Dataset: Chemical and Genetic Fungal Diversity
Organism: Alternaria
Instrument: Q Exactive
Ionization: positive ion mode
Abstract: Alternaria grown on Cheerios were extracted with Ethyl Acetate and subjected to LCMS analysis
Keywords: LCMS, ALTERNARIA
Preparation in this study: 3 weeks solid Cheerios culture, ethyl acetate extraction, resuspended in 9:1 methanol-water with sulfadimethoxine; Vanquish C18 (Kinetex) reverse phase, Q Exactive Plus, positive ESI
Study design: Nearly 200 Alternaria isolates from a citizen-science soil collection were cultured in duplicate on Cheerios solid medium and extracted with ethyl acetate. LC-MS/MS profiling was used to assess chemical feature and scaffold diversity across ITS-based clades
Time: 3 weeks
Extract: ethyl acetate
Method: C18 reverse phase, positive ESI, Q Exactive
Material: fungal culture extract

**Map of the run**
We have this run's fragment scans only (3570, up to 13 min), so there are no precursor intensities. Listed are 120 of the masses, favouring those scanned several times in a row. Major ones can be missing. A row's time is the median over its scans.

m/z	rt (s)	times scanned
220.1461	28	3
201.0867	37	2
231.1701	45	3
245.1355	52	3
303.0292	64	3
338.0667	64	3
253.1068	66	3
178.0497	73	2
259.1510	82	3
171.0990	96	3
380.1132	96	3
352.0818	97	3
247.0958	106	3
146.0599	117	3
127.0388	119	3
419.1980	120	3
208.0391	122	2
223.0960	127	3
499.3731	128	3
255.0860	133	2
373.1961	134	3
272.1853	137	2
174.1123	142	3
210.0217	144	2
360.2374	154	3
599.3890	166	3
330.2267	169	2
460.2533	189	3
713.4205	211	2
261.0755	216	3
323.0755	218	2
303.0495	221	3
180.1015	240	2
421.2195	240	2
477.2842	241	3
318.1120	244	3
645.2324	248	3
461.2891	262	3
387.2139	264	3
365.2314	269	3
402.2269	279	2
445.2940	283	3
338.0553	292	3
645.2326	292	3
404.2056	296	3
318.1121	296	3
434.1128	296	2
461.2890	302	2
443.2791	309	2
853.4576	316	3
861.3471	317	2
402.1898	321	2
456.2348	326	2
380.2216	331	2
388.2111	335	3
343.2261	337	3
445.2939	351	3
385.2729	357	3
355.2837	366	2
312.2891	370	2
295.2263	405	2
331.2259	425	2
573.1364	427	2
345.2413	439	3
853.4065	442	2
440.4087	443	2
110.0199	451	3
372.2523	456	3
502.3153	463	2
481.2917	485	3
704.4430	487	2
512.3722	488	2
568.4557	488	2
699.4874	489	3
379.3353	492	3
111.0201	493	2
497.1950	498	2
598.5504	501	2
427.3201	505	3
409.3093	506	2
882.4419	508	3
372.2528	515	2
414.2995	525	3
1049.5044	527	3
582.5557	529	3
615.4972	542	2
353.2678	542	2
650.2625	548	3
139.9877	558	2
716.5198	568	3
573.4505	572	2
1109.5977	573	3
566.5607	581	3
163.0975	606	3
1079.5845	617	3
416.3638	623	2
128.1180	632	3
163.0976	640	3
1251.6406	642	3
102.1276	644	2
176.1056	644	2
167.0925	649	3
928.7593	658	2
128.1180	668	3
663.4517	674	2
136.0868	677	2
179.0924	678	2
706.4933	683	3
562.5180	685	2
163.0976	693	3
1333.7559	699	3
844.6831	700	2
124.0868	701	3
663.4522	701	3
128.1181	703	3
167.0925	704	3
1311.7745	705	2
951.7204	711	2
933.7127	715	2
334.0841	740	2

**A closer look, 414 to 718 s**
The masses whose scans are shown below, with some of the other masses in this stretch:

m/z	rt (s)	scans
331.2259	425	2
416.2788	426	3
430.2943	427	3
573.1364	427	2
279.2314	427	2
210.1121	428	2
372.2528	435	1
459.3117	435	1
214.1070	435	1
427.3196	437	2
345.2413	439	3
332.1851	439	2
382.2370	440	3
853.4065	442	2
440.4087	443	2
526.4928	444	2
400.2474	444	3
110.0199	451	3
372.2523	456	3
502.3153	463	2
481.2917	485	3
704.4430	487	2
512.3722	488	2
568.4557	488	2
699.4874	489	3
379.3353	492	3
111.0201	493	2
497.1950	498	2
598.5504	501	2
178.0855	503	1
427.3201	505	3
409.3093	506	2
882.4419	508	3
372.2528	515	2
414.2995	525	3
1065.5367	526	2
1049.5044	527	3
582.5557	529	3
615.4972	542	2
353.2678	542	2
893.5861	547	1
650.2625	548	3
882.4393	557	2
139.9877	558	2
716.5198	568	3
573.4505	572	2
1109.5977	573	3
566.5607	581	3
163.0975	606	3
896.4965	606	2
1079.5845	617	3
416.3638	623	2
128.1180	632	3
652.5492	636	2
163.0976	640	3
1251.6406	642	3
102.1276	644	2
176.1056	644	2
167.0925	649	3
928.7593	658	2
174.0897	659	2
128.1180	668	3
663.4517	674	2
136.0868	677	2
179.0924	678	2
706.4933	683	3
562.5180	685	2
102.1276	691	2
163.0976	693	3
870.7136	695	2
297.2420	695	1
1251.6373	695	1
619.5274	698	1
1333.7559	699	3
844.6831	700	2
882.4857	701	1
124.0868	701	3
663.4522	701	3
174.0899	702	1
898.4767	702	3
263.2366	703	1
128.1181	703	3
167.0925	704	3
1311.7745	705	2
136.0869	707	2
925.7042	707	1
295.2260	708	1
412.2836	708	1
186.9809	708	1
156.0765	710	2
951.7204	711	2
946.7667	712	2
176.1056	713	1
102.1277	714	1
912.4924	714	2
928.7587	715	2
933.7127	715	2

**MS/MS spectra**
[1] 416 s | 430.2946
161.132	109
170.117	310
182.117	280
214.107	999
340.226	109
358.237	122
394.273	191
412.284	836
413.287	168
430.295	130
[M+H]+ of C26H39NO4; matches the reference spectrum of C1(C)CC(C)CC2C=CC(C3(C)OC3C)C(C(=O)c3c(O)c(C(C)CC)n(C)c3O)C12.
Annotated peaks:
161.132 C12H17+
170.117 C9H16NO2+
182.117 C10H16NO2+
214.107 C10H16NO4+
340.226 C22H30NO2+ loss of C4H10O2
358.237 C22H32NO3+ loss of C4H8O
394.273 C26H36NO2+ loss of 2 H2O
412.284 C26H38NO3+ loss of H2O
430.295 C26H40NO4+ (precursor)

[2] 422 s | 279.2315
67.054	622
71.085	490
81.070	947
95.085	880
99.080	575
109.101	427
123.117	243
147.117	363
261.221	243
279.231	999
Ion formula C18H31O2+; adduct and structure open. Estimated probability 1.00. Class: Fatty Acyls.
Annotated peaks:
67.054 C5H7+
71.085 C5H11+
81.070 C6H9+
95.085 C7H11+
99.080 C6H11O+
109.101 C8H13+
123.117 C9H15+
147.117 C11H15+
261.221 C18H29O+ loss of H2O
279.231 C18H31O2+ (precursor)

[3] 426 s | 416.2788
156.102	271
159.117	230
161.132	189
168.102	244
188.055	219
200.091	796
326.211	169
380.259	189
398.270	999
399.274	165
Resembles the [M+H]+ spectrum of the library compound (CCC(C)c1c(O)c(C(=O)C2C3C(C)CC(C)CC3C=CC2C2(C)OC2C)c(O)n1C, m/z 430.2952); the precursor differs by -CH2. (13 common, 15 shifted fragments) That gives C25H37NO4 ([M+H]+). The formula is firmer than the structure.
Annotated peaks:
156.102 C8H14NO2+
159.117 C12H15+
161.132 C12H17+
168.102 C9H14NO2+
200.091 C9H14NO4+
326.211 C21H28NO2+ loss of C4H10O2
380.259 C25H34NO2+ loss of 2 H2O
398.270 C25H36NO3+ loss of H2O

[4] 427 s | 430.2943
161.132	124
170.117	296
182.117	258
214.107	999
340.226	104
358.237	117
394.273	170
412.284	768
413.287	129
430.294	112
[M+H]+ of C26H39NO4; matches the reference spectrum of C1(C2(C)OC2C)C=CC2CC(C)CC(C)C2C1C(=O)c1c(O)c(C(C)CC)n(C)c1O.
Annotated peaks:
161.132 C12H17+
170.117 C9H16NO2+
182.117 C10H16NO2+
214.107 C10H16NO4+
340.226 C22H30NO2+ loss of C4H10O2
358.237 C22H32NO3+ loss of C4H8O
394.273 C26H36NO2+ loss of 2 H2O
412.284 C26H38NO3+ loss of H2O
430.294 C26H40NO4+ (precursor)

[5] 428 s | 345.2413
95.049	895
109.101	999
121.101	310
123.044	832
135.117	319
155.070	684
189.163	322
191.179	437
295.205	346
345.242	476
Ion formula C22H33O3+; adduct and structure open. Estimated probability 1.00. Class: Prenol lipids.
Annotated peaks:
95.049 C6H7O+
109.101 C8H13+
121.101 C9H13+
123.044 C7H7O2+
135.117 C10H15+
155.070 C8H11O3+
189.163 C14H21+
191.179 C14H23+
295.205 C21H27O+
345.242 C22H33O3+ (precursor)

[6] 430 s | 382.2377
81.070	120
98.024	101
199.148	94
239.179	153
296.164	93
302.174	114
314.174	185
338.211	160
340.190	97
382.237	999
Ion formula C24H32NO3+; adduct and structure open. Estimated probability 1.00.
Annotated peaks:
81.070 C6H9+
98.024 C4H4NO2+
199.148 C15H19+
239.179 C18H23+
296.164 C19H22NO2+ loss of C5H10O
302.174 C18H24NO3+ loss of C6H8
314.174 C19H24NO3+ loss of C5H8
338.211 C22H28NO2+ loss of C2H4O
340.190 C21H26NO3+ loss of C3H6
382.237 C24H32NO3+ (precursor)

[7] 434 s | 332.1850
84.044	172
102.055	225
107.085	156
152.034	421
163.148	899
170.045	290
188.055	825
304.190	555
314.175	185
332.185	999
Ion formula C19H26NO4+; adduct and structure open. Estimated probability 1.00.
Annotated peaks:
84.044 C4H6NO+
102.055 C4H8NO2+
107.085 C8H11+
152.034 C7H6NO3+
163.148 C12H19+
170.045 C7H8NO4+
304.190 C18H26NO3+ loss of CO
314.175 C19H24NO3+ loss of H2O
332.185 C19H26NO4+ (precursor)

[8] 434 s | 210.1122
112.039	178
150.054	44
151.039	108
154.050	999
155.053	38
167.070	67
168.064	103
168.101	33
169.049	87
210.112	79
Ion C11H16NO3+, likely [M+H]+ of C11H15NO3; structure open. Estimated probability 0.86.
Annotated peaks:
112.039 C5H6NO2+ loss of C6H10O
150.054 C8H8NO2+ loss of C3H8O
151.039 C8H7O3+ loss of C3H9N
154.050 C7H8NO3+ loss of C4H8
167.070 C9H11O3+ loss of C2H5N
168.064 C8H10NO3+ loss of C3H6
210.112 C11H16NO3+ (precursor)

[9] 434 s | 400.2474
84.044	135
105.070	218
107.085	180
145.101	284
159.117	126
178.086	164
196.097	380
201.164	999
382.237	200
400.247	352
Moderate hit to Altersetin, CC=CC=CC1C=CC2CC(C)CCC2C1(C)C(O)=C1C(=O)C(C(C)O)N=C1O; C24H33NO4 as [M+H]+. The formula is firmer than the structure. Alternative with the same formula: CC=CC=CC1C=CC2CC(C)CCC2C1(C)C(=O)c1c(O)[nH]c(C(C)O)c1O. Class: Organoheterocyclic compounds > Pyrrolines.
Annotated peaks:
84.044 C4H6NO+
105.070 C8H9+
107.085 C8H11+
145.101 C11H13+
159.117 C12H15+
178.086 C10H12NO2+
196.097 C10H14NO3+
201.164 C15H21+
382.237 C24H32NO3+ loss of H2O
400.247 C24H34NO4+ (precursor)

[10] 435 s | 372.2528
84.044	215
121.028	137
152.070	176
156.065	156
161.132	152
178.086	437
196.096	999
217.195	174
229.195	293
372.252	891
Ion C23H34NO3+, likely [M+H]+ of C23H33NO3; structure open. Estimated probability 0.89.
Annotated peaks:
84.044 C4H6NO+
121.028 C7H5O2+
152.070 C8H10NO2+
156.065 C7H10NO3+
161.132 C12H17+
178.086 C10H12NO2+
196.096 C10H14NO3+
217.195 C16H25+
229.195 C17H25+
372.252 C23H34NO3+ (precursor)

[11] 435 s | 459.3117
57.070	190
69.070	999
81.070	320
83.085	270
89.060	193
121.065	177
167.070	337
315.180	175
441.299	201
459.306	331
Ion formula C28H43O5+; adduct and structure open. Estimated probability 0.94.
Annotated peaks:
57.070 C4H9+
69.070 C5H9+
81.070 C6H9+
83.085 C6H11+
121.065 C8H9O+
167.070 C9H11O3+
441.299 C28H41O4+ loss of H2O
459.306 C28H43O5+ (precursor)

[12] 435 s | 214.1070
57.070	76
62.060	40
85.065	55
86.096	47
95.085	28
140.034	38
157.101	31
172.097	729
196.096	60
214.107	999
Ion formula C10H16NO4+; adduct and structure open. Estimated probability 1.00.
Annotated peaks:
57.070 C4H9+
62.060 C2H8NO+
85.065 C5H9O+
86.096 C5H12N+
140.034 C6H6NO3+ loss of C4H10O
172.097 C8H14NO3+ loss of C2H2O
196.096 C10H14NO3+ loss of H2O
214.107 C10H16NO4+ (precursor)

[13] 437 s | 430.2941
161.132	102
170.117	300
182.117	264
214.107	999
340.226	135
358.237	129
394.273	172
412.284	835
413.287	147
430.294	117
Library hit: CCC(C)c1c(O)c(C(=O)C2C3C(C)CC(C)CC3C=CC2C2(C)OC2C)c(O)n1C; C26H39NO4; [M+H]+.
Annotated peaks:
161.132 C12H17+
170.117 C9H16NO2+
182.117 C10H16NO2+
214.107 C10H16NO4+
340.226 C22H30NO2+ loss of C4H10O2
358.237 C22H32NO3+ loss of C4H8O
394.273 C26H36NO2+ loss of 2 H2O
412.284 C26H38NO3+ loss of H2O
430.294 C26H40NO4+ (precursor)

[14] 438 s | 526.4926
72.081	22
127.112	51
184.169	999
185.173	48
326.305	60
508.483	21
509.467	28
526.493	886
Ion C31H64N3O3+, likely [M+H]+ of C31H63N3O3; structure open. Estimated probability 0.70.
Possible structures for C31H63N3O3 [M+H]+ (probability):
CCCCCCCC(=O)NCCCNCCCCNC(=O)CCCCCCCCCCCCCCCO (in silico), p=6%
CCCCCCCCCCCCCC(O)CC(=O)NCCCCNCCCNC(=O)CCCCCCC (in silico), p=4%
not listed, p=90%
Annotated peaks:
127.112 C8H15O+
184.169 C11H22NO+
326.305 C20H40NO2+
526.493 C31H64N3O3+ (precursor)

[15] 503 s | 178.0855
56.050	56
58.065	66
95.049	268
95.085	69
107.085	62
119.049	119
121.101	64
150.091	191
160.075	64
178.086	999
Ion formula probably C10H12NO2+. Estimated probability 0.56.
Annotated peaks:
56.050 C3H6N+
58.065 C3H8N+
95.049 C6H7O+ loss of C4H5NO
95.085 C7H11+ loss of C3HNO2
107.085 C8H11+ loss of C2HNO2
119.049 C8H7O+ loss of C2H5NO
150.091 C9H12NO+ loss of CO
160.075 C10H10NO+ loss of H2O
178.086 C10H12NO2+ (precursor)

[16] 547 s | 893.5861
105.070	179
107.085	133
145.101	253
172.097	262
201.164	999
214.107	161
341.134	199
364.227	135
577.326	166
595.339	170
Small ions: 172.097 C8H14NO3+, 145.101 C11H13+, 107.085 C8H11+, 105.070 C8H9+.

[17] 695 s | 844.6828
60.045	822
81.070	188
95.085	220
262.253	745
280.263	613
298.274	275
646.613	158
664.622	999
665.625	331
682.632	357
A weak lead: HexCer 42:1;O4, C48H93NO10, [M+H]+. Estimated probability 0.63.
Annotated peaks:
60.045 C2H6NO+
81.070 C6H9+
95.085 C7H11+
262.253 C18H32N+
280.263 C18H34NO+
298.274 C18H36NO2+
646.613 C42H80NO3+
664.622 C42H82NO4+
682.632 C42H84NO5+

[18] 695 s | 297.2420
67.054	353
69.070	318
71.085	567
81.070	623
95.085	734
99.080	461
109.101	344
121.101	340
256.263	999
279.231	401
Ion formula C18H33O3+; adduct and structure open. Estimated probability 1.00.
Annotated peaks:
67.054 C5H7+
69.070 C5H9+
71.085 C5H11+
81.070 C6H9+
95.085 C7H11+
99.080 C6H11O+
109.101 C8H13+
121.101 C9H13+
279.231 C18H31O2+ loss of H2O

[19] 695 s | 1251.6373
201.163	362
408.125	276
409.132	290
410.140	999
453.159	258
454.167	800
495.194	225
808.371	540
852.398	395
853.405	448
Not annotated.

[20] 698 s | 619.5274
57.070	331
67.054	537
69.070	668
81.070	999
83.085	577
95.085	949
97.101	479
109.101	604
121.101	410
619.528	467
Ion C39H71O5+, likely [M+H]+ of C39H70O5; structure open. Estimated probability 0.82.
Annotated peaks:
57.070 C4H9+
67.054 C5H7+
69.070 C5H9+
81.070 C6H9+
83.085 C6H11+
95.085 C7H11+
97.101 C7H13+
109.101 C8H13+
121.101 C9H13+
619.528 C39H71O5+ (precursor)

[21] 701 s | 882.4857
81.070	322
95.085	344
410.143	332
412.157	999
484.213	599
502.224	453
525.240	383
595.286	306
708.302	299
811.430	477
Small ions: 95.085 C7H11+, 81.070 C6H9+.

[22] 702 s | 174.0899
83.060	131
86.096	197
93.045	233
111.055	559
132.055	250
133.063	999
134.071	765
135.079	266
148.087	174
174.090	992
Small ions: 134.071 C7H8N3+, 132.055 C7H6N3+, 86.096 C5H12N+. Commonly read as 86.096 (leucine or isoleucine immonium), though other structures fit.

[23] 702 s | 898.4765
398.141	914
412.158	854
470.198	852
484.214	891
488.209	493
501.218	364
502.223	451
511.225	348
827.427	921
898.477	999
Not annotated.

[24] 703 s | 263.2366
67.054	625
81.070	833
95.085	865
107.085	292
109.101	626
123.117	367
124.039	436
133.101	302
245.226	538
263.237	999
Ion formula C18H31O+; adduct and structure open. Estimated probability 1.00. Class: Fatty Acyls.
Annotated peaks:
67.054 C5H7+
81.070 C6H9+
95.085 C7H11+
107.085 C8H11+
109.101 C8H13+
123.117 C9H15+
133.101 C10H13+
245.226 C18H29+ loss of H2O
263.237 C18H31O+ (precursor)

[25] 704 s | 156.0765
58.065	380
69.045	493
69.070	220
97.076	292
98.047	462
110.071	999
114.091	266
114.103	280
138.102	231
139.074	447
[M+H]+ of C6H9N3O2, probably histidine, NC(Cc1c[nH]cn1)C(=O)O. Estimated probability 0.74.
Possible structures for C6H9N3O2 [M+H]+ (probability):
histidine, NC(Cc1c[nH]cn1)C(=O)O, p=74%
not listed, p=26%
Annotated peaks:
58.065 C3H8N+ loss of C3H2N2O2
69.045 C3H5N2+ loss of C3H5NO2
69.070 C5H9+ loss of CHN3O2
97.076 C5H9N2+ loss of CHNO2
110.071 C5H8N3+ histidine immonium
139.074 C6H9N3O+•

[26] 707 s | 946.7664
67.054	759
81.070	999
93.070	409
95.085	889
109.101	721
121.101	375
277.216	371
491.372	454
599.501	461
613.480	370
Ion formula probably C57H104NO9+.
Annotated peaks:
67.054 C5H7+
81.070 C6H9+
93.070 C7H9+
95.085 C7H11+
109.101 C8H13+
121.101 C9H13+
277.216 C18H29O2+
491.372 C30H51O5+
599.501 C39H67O4+

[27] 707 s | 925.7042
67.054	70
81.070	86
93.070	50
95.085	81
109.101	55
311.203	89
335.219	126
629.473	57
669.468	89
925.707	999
Ion formula probably C55H98NaO9+. Estimated probability 0.57.
Annotated peaks:
67.054 C5H7+
81.070 C6H9+
93.070 C7H9+
95.085 C7H11+
109.101 C8H13+
335.219 C18H32NaO4+
629.473 C37H66NaO6+
669.468 C39H66NaO7+
925.707 C55H98NaO9+ (precursor)

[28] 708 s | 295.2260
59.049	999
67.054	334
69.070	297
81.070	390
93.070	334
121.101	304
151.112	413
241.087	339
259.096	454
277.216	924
A weak lead: FA 18:3;O, C18H30O3, [M+H]+. Estimated probability 0.50.
Annotated peaks:
59.049 C3H7O+
67.054 C5H7+
69.070 C5H9+
81.070 C6H9+
93.070 C7H9+
121.101 C9H13+
151.112 C10H15O+
277.216 C18H29O2+ loss of H2O

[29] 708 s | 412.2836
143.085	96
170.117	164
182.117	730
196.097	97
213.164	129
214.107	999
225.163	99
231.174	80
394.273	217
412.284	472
Ion formula C26H38NO3+; adduct and structure open. Estimated probability 0.99. Class: Prenol lipids.
Annotated peaks:
143.085 C11H11+
170.117 C9H16NO2+
182.117 C10H16NO2+
196.097 C10H14NO3+
213.164 C16H21+
225.163 C17H21+
231.174 C16H23O+
394.273 C26H36NO2+ loss of H2O
412.284 C26H38NO3+ (precursor)

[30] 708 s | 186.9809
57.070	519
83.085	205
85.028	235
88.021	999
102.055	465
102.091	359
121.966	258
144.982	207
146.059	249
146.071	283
Unassigned.

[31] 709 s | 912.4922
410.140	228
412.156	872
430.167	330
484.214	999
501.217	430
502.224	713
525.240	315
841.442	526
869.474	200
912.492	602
No confident match or formula.

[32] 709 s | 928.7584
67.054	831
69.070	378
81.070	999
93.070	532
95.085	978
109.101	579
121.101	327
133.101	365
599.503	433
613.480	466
Ion formula probably C57H102NO8+.
Annotated peaks:
67.054 C5H7+
69.070 C5H9+
81.070 C6H9+
93.070 C7H9+
95.085 C7H11+
109.101 C8H13+
121.101 C9H13+
133.101 C10H13+
599.503 C39H67O4+
613.480 C39H65O5+

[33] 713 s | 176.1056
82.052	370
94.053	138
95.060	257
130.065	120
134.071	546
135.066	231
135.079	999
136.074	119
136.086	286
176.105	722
Small ions: 136.086 C7H10N3+, 135.066 C6H7N4+, 134.071 C7H8N3+, 130.065 C9H8N+.

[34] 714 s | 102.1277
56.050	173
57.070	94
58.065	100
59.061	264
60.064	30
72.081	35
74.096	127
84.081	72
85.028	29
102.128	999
Ion formula C6H16N+; adduct and structure open.

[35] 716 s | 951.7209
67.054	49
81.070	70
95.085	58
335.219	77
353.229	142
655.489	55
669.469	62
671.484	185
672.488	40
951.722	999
Ion formula probably C57H100NaO9+.
Annotated peaks:
67.054 C5H7+
81.070 C6H9+
95.085 C7H11+
335.219 C18H32NaO4+
353.229 C18H34NaO5+
655.489 C39H68NaO6+
669.469 C39H66NaO7+
671.484 C39H68NaO7+
951.722 C57H100NaO9+ (precursor)

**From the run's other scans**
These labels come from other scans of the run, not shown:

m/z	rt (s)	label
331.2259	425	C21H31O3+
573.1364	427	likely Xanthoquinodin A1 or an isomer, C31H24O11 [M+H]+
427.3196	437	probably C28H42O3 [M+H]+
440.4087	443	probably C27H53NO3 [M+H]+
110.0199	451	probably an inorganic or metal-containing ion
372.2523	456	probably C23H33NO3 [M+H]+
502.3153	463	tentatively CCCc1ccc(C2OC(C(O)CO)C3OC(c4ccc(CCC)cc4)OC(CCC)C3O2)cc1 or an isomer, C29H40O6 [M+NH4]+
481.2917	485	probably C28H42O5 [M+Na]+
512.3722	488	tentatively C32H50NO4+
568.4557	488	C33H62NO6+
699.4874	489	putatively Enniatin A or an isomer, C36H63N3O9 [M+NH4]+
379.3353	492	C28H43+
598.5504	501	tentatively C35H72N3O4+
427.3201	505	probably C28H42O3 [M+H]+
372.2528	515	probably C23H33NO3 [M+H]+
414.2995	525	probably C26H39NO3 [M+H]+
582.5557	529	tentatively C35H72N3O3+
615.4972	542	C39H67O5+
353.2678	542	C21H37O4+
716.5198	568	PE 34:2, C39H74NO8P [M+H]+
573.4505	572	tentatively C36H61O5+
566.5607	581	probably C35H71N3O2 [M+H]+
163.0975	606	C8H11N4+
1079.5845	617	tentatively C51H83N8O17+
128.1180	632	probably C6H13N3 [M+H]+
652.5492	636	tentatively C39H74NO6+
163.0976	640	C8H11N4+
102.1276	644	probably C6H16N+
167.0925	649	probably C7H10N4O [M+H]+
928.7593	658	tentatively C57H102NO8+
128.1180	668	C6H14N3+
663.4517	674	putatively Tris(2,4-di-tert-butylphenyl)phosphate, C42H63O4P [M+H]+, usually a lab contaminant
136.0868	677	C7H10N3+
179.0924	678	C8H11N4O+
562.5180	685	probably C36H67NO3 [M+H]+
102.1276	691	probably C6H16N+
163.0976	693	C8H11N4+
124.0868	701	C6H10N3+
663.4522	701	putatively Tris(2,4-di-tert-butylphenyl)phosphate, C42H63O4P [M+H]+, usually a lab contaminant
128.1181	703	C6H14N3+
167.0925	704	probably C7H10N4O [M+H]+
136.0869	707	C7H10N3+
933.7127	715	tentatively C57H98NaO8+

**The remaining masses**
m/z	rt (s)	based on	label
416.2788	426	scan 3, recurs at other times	probably C25H37NO4 [M+H]+ (perhaps background, or a peak's tail)
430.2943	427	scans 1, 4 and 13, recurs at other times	putatively CCC(C)c1c(O)c(C(=O)C2C3C(C)CC(C)CC3C=CC2C2(C)OC2C)c(O)n1C, C26H39NO4 [M+H]+ (perhaps background, or a peak's tail)
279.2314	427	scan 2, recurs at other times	C18H31O2+ (perhaps background, or a peak's tail)
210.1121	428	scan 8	probably C11H15NO3 [M+H]+
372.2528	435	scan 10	probably C23H33NO3 [M+H]+
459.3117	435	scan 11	C28H43O5+
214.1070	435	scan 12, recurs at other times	C10H16NO4+ (perhaps background, or a peak's tail)
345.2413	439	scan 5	C22H33O3+
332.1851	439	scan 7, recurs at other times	C19H26NO4+ (perhaps background, or a peak's tail)
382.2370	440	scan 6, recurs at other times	C24H32NO3+ (perhaps background, or a peak's tail)
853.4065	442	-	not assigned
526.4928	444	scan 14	probably C31H63N3O3 [M+H]+
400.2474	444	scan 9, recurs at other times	tentatively Altersetin or an isomer, C24H33NO4 [M+H]+ (perhaps background, or a peak's tail)
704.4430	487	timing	probably [M+Na]+ of the molecule that gives 699.4874 (putatively Enniatin A or an isomer)
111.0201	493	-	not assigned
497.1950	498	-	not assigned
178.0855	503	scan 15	tentatively C10H12NO2+
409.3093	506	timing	probably [M+H-H2O]+ of the molecule that gives 427.3201 (C28H42O3)
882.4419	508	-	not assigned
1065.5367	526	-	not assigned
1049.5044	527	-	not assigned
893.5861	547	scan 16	not assigned
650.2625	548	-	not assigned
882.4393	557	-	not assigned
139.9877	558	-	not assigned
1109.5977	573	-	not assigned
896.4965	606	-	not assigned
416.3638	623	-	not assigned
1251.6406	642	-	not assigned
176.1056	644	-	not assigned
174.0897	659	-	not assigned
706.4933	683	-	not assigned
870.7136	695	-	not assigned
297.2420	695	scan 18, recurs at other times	C18H33O3+ (perhaps background, or a peak's tail)
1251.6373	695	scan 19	not assigned
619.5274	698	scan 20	probably C39H70O5 [M+H]+
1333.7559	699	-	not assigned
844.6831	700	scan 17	tentatively HexCer 42:1;O4, C48H93NO10 [M+H]+
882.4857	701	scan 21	not assigned
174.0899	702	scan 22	not assigned
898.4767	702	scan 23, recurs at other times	not assigned (perhaps background, or a peak's tail)
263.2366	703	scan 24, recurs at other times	C18H31O+ (perhaps background, or a peak's tail)
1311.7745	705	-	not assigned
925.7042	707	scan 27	tentatively C55H98NaO9+
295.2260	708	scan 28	tentatively FA 18:3;O, C18H30O3 [M+H]+
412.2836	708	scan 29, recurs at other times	C26H38NO3+ (perhaps background, or a peak's tail)
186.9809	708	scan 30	not assigned
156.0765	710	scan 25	likely histidine, C6H9N3O2 [M+H]+
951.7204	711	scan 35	tentatively C57H100NaO9+
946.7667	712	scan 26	tentatively C57H104NO9+
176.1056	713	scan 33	not assigned
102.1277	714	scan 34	probably C6H16N+
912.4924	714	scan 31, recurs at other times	not assigned (perhaps background, or a peak's tail)
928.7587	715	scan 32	tentatively C57H102NO8+

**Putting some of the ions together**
- At 489 s, 2 masses probably come from one molecule, putatively Enniatin A or an isomer (C36H63N3O9): 699.4874 [M+NH4]+ and 704.4430 [M+Na]+.
- At 505 s, 2 masses probably come from one molecule, C28H42O3: 427.3201 [M+H]+ and 409.3093 [M+H-H2O]+.